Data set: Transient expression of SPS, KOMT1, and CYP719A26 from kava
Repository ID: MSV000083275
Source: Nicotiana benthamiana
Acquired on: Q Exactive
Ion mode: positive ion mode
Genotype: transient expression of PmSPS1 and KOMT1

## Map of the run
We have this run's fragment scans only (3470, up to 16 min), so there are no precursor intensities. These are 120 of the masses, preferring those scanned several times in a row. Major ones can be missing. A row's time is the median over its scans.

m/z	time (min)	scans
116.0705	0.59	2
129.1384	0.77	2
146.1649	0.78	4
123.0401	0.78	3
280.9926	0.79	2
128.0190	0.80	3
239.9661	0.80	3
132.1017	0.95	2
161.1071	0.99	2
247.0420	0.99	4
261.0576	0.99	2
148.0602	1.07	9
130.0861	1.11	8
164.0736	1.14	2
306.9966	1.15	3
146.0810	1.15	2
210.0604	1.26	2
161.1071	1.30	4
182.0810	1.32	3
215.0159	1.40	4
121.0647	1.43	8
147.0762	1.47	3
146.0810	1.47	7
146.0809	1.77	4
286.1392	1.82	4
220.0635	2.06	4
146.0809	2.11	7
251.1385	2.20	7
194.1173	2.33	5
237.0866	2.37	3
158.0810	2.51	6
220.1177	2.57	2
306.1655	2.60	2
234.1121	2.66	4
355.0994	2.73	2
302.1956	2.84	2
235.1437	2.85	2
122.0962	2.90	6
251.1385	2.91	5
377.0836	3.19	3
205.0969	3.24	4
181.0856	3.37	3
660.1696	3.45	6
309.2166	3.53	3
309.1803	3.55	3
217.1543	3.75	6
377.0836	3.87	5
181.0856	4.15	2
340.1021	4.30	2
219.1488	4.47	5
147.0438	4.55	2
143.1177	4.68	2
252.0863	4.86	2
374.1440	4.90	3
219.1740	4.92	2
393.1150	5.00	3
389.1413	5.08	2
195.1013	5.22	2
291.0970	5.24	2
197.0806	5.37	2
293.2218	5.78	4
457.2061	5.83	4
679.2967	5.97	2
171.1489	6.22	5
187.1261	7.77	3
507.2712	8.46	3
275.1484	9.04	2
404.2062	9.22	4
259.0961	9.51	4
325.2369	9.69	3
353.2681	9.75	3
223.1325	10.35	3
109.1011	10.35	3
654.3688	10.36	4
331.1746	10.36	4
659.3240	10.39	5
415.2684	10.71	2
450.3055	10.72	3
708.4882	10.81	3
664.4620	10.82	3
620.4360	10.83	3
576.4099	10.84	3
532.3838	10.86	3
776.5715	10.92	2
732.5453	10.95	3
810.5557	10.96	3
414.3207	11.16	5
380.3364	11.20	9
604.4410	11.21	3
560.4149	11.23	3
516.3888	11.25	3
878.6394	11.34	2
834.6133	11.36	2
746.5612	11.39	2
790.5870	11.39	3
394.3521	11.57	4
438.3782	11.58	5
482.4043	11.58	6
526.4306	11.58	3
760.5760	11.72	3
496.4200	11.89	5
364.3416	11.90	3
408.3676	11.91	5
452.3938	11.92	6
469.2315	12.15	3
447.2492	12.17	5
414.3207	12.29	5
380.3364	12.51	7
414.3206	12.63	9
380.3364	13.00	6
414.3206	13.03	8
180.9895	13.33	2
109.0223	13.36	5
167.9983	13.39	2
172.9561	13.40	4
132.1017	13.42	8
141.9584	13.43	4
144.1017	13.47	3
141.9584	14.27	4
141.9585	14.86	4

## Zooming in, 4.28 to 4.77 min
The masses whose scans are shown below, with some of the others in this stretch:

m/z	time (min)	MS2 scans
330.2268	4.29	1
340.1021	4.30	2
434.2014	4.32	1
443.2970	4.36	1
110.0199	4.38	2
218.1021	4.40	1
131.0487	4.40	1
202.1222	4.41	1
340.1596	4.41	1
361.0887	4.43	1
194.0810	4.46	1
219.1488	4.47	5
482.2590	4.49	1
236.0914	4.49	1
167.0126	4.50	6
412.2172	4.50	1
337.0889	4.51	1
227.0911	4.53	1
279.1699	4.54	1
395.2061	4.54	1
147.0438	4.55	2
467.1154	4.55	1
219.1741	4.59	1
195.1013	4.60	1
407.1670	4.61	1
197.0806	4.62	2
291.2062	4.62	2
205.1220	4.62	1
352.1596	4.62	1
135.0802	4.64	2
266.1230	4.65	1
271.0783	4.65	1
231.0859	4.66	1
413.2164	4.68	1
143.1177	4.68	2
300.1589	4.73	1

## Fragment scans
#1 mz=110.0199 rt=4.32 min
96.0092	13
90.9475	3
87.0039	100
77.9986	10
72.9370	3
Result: Likely inorganic or metal-containing ion. Confidence 0.92.

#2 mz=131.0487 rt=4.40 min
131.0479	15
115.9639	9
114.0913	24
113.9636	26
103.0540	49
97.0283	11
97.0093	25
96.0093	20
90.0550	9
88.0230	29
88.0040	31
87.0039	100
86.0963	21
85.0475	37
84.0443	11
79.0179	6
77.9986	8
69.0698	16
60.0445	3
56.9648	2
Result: Losses from the precursor: CO to 103.0540. Low-mass fragments fit 103.0540 C8H7+, 79.0179 C5H3O+, 69.0698 C5H9+.

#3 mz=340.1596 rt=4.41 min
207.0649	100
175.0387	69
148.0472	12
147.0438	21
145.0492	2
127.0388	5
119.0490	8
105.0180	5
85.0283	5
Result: Best ion formula, uncertain: C13H26NO9+. Confidence 0.58.
Assigned peaks: 85.0283: C4H5O2+; 105.0180: C3H5O4+; 119.0490: C8H7O+; 127.0388: C6H7O3+; 147.0438: C9H7O2+; 175.0387: C10H7O3+; 207.0649: C11H11O4+

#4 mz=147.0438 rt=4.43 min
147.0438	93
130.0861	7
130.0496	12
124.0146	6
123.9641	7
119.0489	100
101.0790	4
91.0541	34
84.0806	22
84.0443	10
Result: Losses from the precursor: CO to 119.0489. Low-mass fragments fit 91.0541 C7H7+, 84.0806 C5H10N+, 84.0443 C4H6NO+. Commonly read as 91.0541 (benzyl or tropylium), 84.0806 (lysine or pipecolate immonium), though other structures fit.

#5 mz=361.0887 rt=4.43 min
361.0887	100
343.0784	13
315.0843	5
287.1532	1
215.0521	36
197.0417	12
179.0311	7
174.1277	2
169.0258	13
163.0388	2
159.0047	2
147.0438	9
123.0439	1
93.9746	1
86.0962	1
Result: [M+Na]+ of 1,3,4-trihydroxy-5-[(E)-3-(4-hydroxyphenyl)prop-2-enoyl]oxycyclohexane-1-carboxylic acid (C16H18O8); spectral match. O=C(C=Cc1ccc(O)cc1)OC1CC(O)(C(=O)O)CC(O)C1O. Class: Organic oxygen compounds > Organooxygen compounds.
Assigned peaks: 147.0438: C9H7O2+ coumaroyl acylium; 169.0258: C9H6NaO2+; 179.0311: C7H8NaO4+; 197.0417: C7H10NaO5+; 215.0521: C7H12NaO6+; 315.0843: C15H16NaO6+ (loss of CH2O2); 343.0784: C16H16NaO7+ (loss of H2O); 361.0887: precursor

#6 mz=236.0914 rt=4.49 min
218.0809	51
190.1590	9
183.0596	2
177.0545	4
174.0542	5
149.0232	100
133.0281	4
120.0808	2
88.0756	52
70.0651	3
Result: Tentatively 2-(morpholine-4-carbonyl)benzoic acid, O=C(O)c1ccccc1C(=O)N1CCOCC1 (C12H13NO4, [M+H]+). Confidence 0.68. Likely class: Oxazinanes.
Ranked candidates for C12H13NO4 [M+H]+: 0.68 2-(morpholine-4-carbonyl)benzoic acid, O=C(O)c1ccccc1C(=O)N1CCOCC1; 0.32 something else
Assigned peaks: 88.0756: C4H10NO+; 149.0232: C8H5O3+ (loss of C4H9NO); 174.0542: C10H8NO2+ (loss of C2H6O2); 218.0809: C12H12NO3+ (loss of H2O)

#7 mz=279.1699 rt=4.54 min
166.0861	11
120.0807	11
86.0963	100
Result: Tentatively H-Leu-Phe-OH, CC(C)CC(N)C(=O)NC(Cc1ccccc1)C(=O)O or a related isomer (C15H22N2O3, [M+H]+). Confidence 0.53. Likely class: Carboxylic acids and derivatives.
Assigned peaks: 86.0963: C5H12N+; 120.0807: C8H10N+; 166.0861: C9H12NO2+

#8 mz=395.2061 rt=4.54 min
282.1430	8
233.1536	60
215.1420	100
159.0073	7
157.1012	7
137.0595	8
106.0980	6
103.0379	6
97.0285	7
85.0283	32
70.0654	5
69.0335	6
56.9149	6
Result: Ion C21H31O7+, likely [M+H]+ of C21H30O7; structure open. Confidence 0.71.
Ranked candidates for C21H30O7 [M+H]+: 0.20 Pteroside Z, Cc1cc2c(c(C)c1CCOC1OC(CO)C(O)C(O)C1O)C(=O)C(C)(C)C2; 0.80 something else
Assigned peaks: 69.0335: C4H5O+; 85.0283: C4H5O2+; 97.0285: C5H5O2+; 103.0379: C4H7O3+; 137.0595: C8H9O2+; 157.1012: C12H13+; 215.1420: C15H19O+; 233.1536: C15H21O2+

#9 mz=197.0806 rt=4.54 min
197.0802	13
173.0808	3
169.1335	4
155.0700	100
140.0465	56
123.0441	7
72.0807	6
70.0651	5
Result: Tentatively 3',5'-Dimethoxy-4'-hydroxyacetophenone, COc1cc(C(C)=O)cc(OC)c1O or a related isomer (C10H12O4, [M+H]+). Confidence 0.65. Likely class: Organooxygen compounds.
Ranked candidates for C10H12O4 [M+H]+: 0.28 3',5'-Dimethoxy-4'-hydroxyacetophenone, COc1cc(C(C)=O)cc(OC)c1O; 0.03 1-(3-hydroxy-4,5-dimethoxyphenyl)ethanone, COc1cc(C(C)=O)cc(O)c1OC; 0.69 something else
Assigned peaks: 123.0441: C7H7O2+ (loss of C3H6O2); 140.0465: C7H8O3+•; 155.0700: C8H11O3+ (loss of C2H2O); 197.0802: precursor

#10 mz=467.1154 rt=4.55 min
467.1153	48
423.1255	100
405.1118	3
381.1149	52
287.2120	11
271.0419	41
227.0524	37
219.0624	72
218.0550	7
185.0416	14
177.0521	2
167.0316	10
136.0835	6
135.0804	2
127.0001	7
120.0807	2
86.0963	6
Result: Ion C19H24NaO12+, likely [M+Na]+ of C19H24O12; structure open. Confidence 0.96. Likely class: Organooxygen compounds.
Assigned peaks: 127.0001: C3H4NaO4+; 167.0316: C6H8NaO4+; 185.0416: C6H10NaO5+; 219.0624: C10H12NaO4+; 227.0524: C8H12NaO6+; 271.0419: C9H12NaO8+; 381.1149: C16H22NaO9+ (loss of C3H2O3); 423.1255: C18H24NaO10+ (loss of CO2); 467.1153: precursor

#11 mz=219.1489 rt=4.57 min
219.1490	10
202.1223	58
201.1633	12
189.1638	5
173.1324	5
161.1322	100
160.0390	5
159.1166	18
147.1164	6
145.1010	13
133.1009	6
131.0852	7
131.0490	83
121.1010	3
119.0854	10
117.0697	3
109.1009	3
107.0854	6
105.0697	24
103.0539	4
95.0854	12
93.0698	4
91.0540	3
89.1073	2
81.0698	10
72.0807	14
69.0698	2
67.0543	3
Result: Tentatively Cinnamoyl putrescin, NCCCCNC(=O)C=Cc1ccccc1 or a related isomer (C13H18N2O, [M+H]+). Confidence 0.61. Likely class: Cinnamic acids and derivatives.
Ranked candidates for C13H18N2O [M+H]+: 0.48 Cinnamoyl putrescin, NCCCCNC(=O)C=Cc1ccccc1; 0.52 something else
Assigned peaks: 72.0807: C4H10N+; 81.0698: C6H9+; 95.0854: C7H11+; 103.0539: C8H7+; 105.0697: C8H9+; 107.0854: C8H11+; 119.0854: C9H11+; 131.0490: C9H7O+ (loss of C4H12N2); 131.0852: C10H11+ (loss of C3H8N2O); 133.1009: C10H13+ (loss of C3H6N2O); 145.1010: C11H13+ (loss of C2H6N2O); 147.1164: C11H15+ (loss of C2H4N2O); 159.1166: C12H15+ (loss of CH4N2O); 161.1322: C12H17+ (loss of CH2N2O); 202.1223: C13H16NO+ (loss of NH3); 219.1490: precursor

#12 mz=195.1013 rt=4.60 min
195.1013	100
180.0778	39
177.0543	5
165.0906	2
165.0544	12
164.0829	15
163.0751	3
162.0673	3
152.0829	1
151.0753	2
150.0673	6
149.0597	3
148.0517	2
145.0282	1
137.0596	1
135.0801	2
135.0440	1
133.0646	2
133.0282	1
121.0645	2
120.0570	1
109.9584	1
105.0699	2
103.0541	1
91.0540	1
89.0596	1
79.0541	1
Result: Ion formula C11H15O3+; adduct and structure open. Confidence 1.00.
Assigned peaks: 105.0699: C8H9+ (loss of C3H6O3); 121.0645: C8H9O+ (loss of C3H6O2); 133.0646: C9H9O+ (loss of C2H6O2); 135.0801: C9H11O+ (loss of C2H4O2); 149.0597: C9H9O2+ (loss of C2H6O); 150.0673: C9H10O2+•; 151.0753: C9H11O2+ (loss of C2H4O); 163.0751: C10H11O2+ (loss of CH4O); 164.0829: C10H12O2+•; 165.0544: C9H9O3+ (loss of C2H6); 165.0906: C10H13O2+ (loss of CH2O); 180.0778: C10H12O3+•; 195.1013: precursor

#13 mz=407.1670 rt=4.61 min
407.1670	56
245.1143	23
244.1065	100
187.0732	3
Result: Ion C19H28NaO8+, likely [M+Na]+ of C19H28O8; structure open. Confidence 0.99.
Assigned peaks: 244.1065: C13H17NaO3+•; 245.1143: C13H18NaO3+; 407.1670: precursor

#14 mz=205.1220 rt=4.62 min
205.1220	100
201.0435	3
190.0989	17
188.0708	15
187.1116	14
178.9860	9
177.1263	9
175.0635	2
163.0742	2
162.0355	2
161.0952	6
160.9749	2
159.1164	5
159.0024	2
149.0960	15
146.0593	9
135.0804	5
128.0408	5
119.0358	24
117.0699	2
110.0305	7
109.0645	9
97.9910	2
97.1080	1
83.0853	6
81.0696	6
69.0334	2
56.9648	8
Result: Best ion formula, uncertain: C13H17O2+. Confidence 0.90.
Assigned peaks: 69.0334: C4H5O+; 81.0696: C6H9+; 83.0853: C6H11+; 109.0645: C7H9O+ (loss of C6H8O); 117.0699: C9H9+ (loss of C4H8O2); 135.0804: C9H11O+ (loss of C4H6O); 149.0960: C10H13O+ (loss of C3H4O); 159.1164: C12H15+ (loss of CH2O2); 161.0952: C11H13O+ (loss of C2H4O); 163.0742: C10H11O2+ (loss of C3H6); 177.1263: C12H17O+ (loss of CO); 187.1116: C13H15O+ (loss of H2O); 190.0989: C12H14O2+•; 205.1220: precursor

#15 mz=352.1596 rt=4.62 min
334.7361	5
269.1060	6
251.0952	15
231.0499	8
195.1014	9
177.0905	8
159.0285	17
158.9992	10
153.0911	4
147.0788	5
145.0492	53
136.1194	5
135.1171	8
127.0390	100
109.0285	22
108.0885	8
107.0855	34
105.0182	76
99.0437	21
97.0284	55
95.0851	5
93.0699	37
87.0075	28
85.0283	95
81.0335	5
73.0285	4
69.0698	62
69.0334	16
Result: Ion C14H26NO9+, likely [M+NH4]+ of C14H22O9; structure open. Confidence 0.96.
Ranked candidates for C14H22O9 [M+NH4]+: 0.10 CC(C)=CCOC1OC(COC(=O)CC(=O)O)C(O)C(O)C1O (in silico); 0.04 C=CC(C)(C)OC1OC(COC(=O)CC(=O)O)C(O)C(O)C1O (in silico); 0.86 something else
Assigned peaks: 69.0334: C4H5O+; 69.0698: C5H9+; 73.0285: C3H5O2+; 81.0335: C5H5O+; 85.0283: C4H5O2+; 87.0075: C3H3O3+; 93.0699: C7H9+; 95.0851: C7H11+; 97.0284: C5H5O2+; 99.0437: C5H7O2+; 105.0182: C3H5O4+; 107.0855: C8H11+; 109.0285: C6H5O2+; 127.0390: C6H7O3+; 135.1171: C10H15+; 145.0492: C6H9O4+; 153.0911: C9H13O2+; 159.0285: C6H7O5+; 177.0905: C11H13O2+; 195.1014: C11H15O3+

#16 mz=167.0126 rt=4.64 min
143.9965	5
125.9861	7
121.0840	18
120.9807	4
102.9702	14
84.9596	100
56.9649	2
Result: Likely inorganic or metal-containing ion. Confidence 0.80.

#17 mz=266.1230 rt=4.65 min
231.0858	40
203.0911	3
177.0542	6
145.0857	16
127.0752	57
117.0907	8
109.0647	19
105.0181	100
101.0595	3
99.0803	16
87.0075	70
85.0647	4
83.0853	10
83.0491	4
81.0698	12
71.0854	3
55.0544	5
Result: Ion formula C10H20NO7+; adduct and structure open. Confidence 1.00.
Assigned peaks: 55.0544: C4H7+; 81.0698: C6H9+; 83.0853: C6H11+; 87.0075: C3H3O3+; 99.0803: C6H11O+; 105.0181: C3H5O4+; 109.0647: C7H9O+; 117.0907: C6H13O2+; 127.0752: C7H11O2+; 145.0857: C7H13O3+; 177.0542: C10H9O3+; 231.0858: C10H15O6+ (loss of H2O + NH3)

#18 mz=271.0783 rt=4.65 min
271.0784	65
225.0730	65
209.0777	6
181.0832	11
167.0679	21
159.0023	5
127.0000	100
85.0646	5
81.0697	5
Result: Ion C10H16NaO7+, likely [M+Na]+ of C10H16O7; structure open. Confidence 0.93.
Assigned peaks: 81.0697: C6H9+; 85.0646: C5H9O+; 127.0000: C3H4NaO4+; 167.0679: C7H12NaO3+; 181.0832: C8H14NaO3+ (loss of C2H2O4); 209.0777: C9H14NaO4+ (loss of CH2O3); 225.0730: C9H14NaO5+ (loss of CH2O2); 271.0784: precursor

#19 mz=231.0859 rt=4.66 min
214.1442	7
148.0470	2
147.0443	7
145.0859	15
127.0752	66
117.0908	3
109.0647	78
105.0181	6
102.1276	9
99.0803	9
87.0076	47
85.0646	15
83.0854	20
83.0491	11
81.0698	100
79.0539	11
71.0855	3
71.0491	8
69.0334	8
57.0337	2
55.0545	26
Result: Ion formula C10H15O6+; adduct and structure open. Confidence 0.99.
Assigned peaks: 55.0545: C4H7+; 69.0334: C4H5O+; 71.0491: C4H7O+; 79.0539: C6H7+; 81.0698: C6H9+; 83.0491: C5H7O+; 83.0854: C6H11+; 85.0646: C5H9O+; 87.0076: C3H3O3+; 99.0803: C6H11O+; 105.0181: C3H5O4+; 109.0647: C7H9O+; 127.0752: C7H11O2+; 145.0859: C7H13O3+ (loss of C3H2O3); 147.0443: C9H7O2+

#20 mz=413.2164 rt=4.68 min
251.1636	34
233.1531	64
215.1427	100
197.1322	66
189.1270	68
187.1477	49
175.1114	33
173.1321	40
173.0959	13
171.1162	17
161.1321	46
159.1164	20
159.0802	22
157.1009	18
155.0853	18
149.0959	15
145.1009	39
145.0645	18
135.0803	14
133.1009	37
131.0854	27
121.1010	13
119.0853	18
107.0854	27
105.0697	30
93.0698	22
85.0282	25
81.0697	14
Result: Ion formula C21H33O8+; adduct and structure open. Confidence 0.99. Likely class: Prenol lipids.
Assigned peaks: 81.0697: C6H9+; 85.0282: C4H5O2+; 93.0698: C7H9+; 105.0697: C8H9+; 107.0854: C8H11+; 119.0853: C9H11+; 121.1010: C9H13+; 131.0854: C10H11+; 133.1009: C10H13+; 135.0803: C9H11O+; 145.0645: C10H9O+; 145.1009: C11H13+; 149.0959: C10H13O+; 155.0853: C12H11+; 157.1009: C12H13+; 159.0802: C11H11O+; 159.1164: C12H15+; 161.1321: C12H17+; 171.1162: C13H15+; 173.0959: C12H13O+; 173.1321: C13H17+; 175.1114: C12H15O+; 187.1477: C14H19+; 189.1270: C13H17O+; 197.1322: C15H17+; 215.1427: C15H19O+; 233.1531: C15H21O2+; 251.1636: C15H23O3+

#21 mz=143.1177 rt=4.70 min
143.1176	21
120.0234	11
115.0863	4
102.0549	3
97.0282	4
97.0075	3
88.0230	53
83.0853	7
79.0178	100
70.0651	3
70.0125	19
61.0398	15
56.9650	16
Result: Ion formula C7H15N2O+; adduct and structure open. This scan alone may not settle the call. Much of the strong signal is not assigned to this ion.

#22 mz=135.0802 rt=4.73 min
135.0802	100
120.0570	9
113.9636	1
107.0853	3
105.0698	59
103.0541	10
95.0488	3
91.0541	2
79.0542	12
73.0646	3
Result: Ion formula C9H11O+; adduct and structure open. May be an in-source fragment. Confidence 1.00.
Assigned peaks: 79.0542: C6H7+ (loss of C3H4O); 95.0488: C6H7O+ (loss of C3H4); 103.0541: C8H7+ (loss of CH4O); 105.0698: C8H9+ (loss of CH2O); 107.0853: C8H11+ (loss of CO); 120.0570: C8H8O+•; 135.0802: precursor

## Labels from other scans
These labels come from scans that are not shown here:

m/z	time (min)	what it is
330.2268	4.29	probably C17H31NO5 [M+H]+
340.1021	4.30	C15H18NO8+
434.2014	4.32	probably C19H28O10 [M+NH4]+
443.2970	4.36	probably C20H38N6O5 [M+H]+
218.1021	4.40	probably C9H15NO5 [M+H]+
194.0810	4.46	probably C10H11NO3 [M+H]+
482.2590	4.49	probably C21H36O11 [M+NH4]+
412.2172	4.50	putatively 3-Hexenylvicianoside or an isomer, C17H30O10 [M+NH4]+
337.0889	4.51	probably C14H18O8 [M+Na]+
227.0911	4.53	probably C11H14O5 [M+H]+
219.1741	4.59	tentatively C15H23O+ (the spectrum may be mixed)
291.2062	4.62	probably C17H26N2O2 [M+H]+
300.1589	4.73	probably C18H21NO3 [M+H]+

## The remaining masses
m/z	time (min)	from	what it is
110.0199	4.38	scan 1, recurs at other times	probably an inorganic or metal-containing ion (perhaps background, or a peak's tail)
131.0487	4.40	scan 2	unassigned
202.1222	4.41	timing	probably [M+H-NH3]+ of the molecule that gives 219.1488 (tentatively Cinnamoyl putrescin or an isomer)
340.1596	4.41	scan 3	tentatively C13H26NO9+
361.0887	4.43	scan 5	putatively 1,3,4-trihydroxy-5-[(E)-3-(4-hydroxyphenyl)prop-2-enoyl]oxycyclohexane-1-carboxylic acid, C16H18O8 [M+Na]+
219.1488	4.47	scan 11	tentatively Cinnamoyl putrescin or an isomer, C13H18N2O [M+H]+
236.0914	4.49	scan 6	tentatively 2-(morpholine-4-carbonyl)benzoic acid, C12H13NO4 [M+H]+
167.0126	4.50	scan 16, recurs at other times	probably an inorganic or metal-containing ion (perhaps background, or a peak's tail)
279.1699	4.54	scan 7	tentatively H-Leu-Phe-OH or an isomer, C15H22N2O3 [M+H]+
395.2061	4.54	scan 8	probably C21H30O7 [M+H]+
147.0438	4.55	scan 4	unassigned
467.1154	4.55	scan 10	probably C19H24O12 [M+Na]+
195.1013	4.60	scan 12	C11H15O3+
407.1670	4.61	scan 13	probably C19H28O8 [M+Na]+
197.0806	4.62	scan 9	tentatively 3',5'-Dimethoxy-4'-hydroxyacetophenone or an isomer, C10H12O4 [M+H]+
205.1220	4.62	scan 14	tentatively C13H17O2+
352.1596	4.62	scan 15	probably C14H22O9 [M+NH4]+
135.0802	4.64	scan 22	C9H11O+
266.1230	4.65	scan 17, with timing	probably [M+NH4]+ of the molecule that gives 271.0783 (C10H16O7)
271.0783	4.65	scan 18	probably C10H16O7 [M+Na]+
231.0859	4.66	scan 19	C10H15O6+
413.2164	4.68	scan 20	C21H33O8+
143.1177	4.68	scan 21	probably C7H15N2O+ (the spectrum may be mixed)

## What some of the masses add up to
- At 4.47 min, 2 masses probably come from one molecule, tentatively Cinnamoyl putrescin or an isomer (C13H18N2O): 219.1488 [M+H]+ and 202.1222 [M+H-NH3]+.
- At 4.65 min, 2 masses probably come from one molecule, C10H16O7: 271.0783 [M+Na]+ and 266.1230 [M+NH4]+.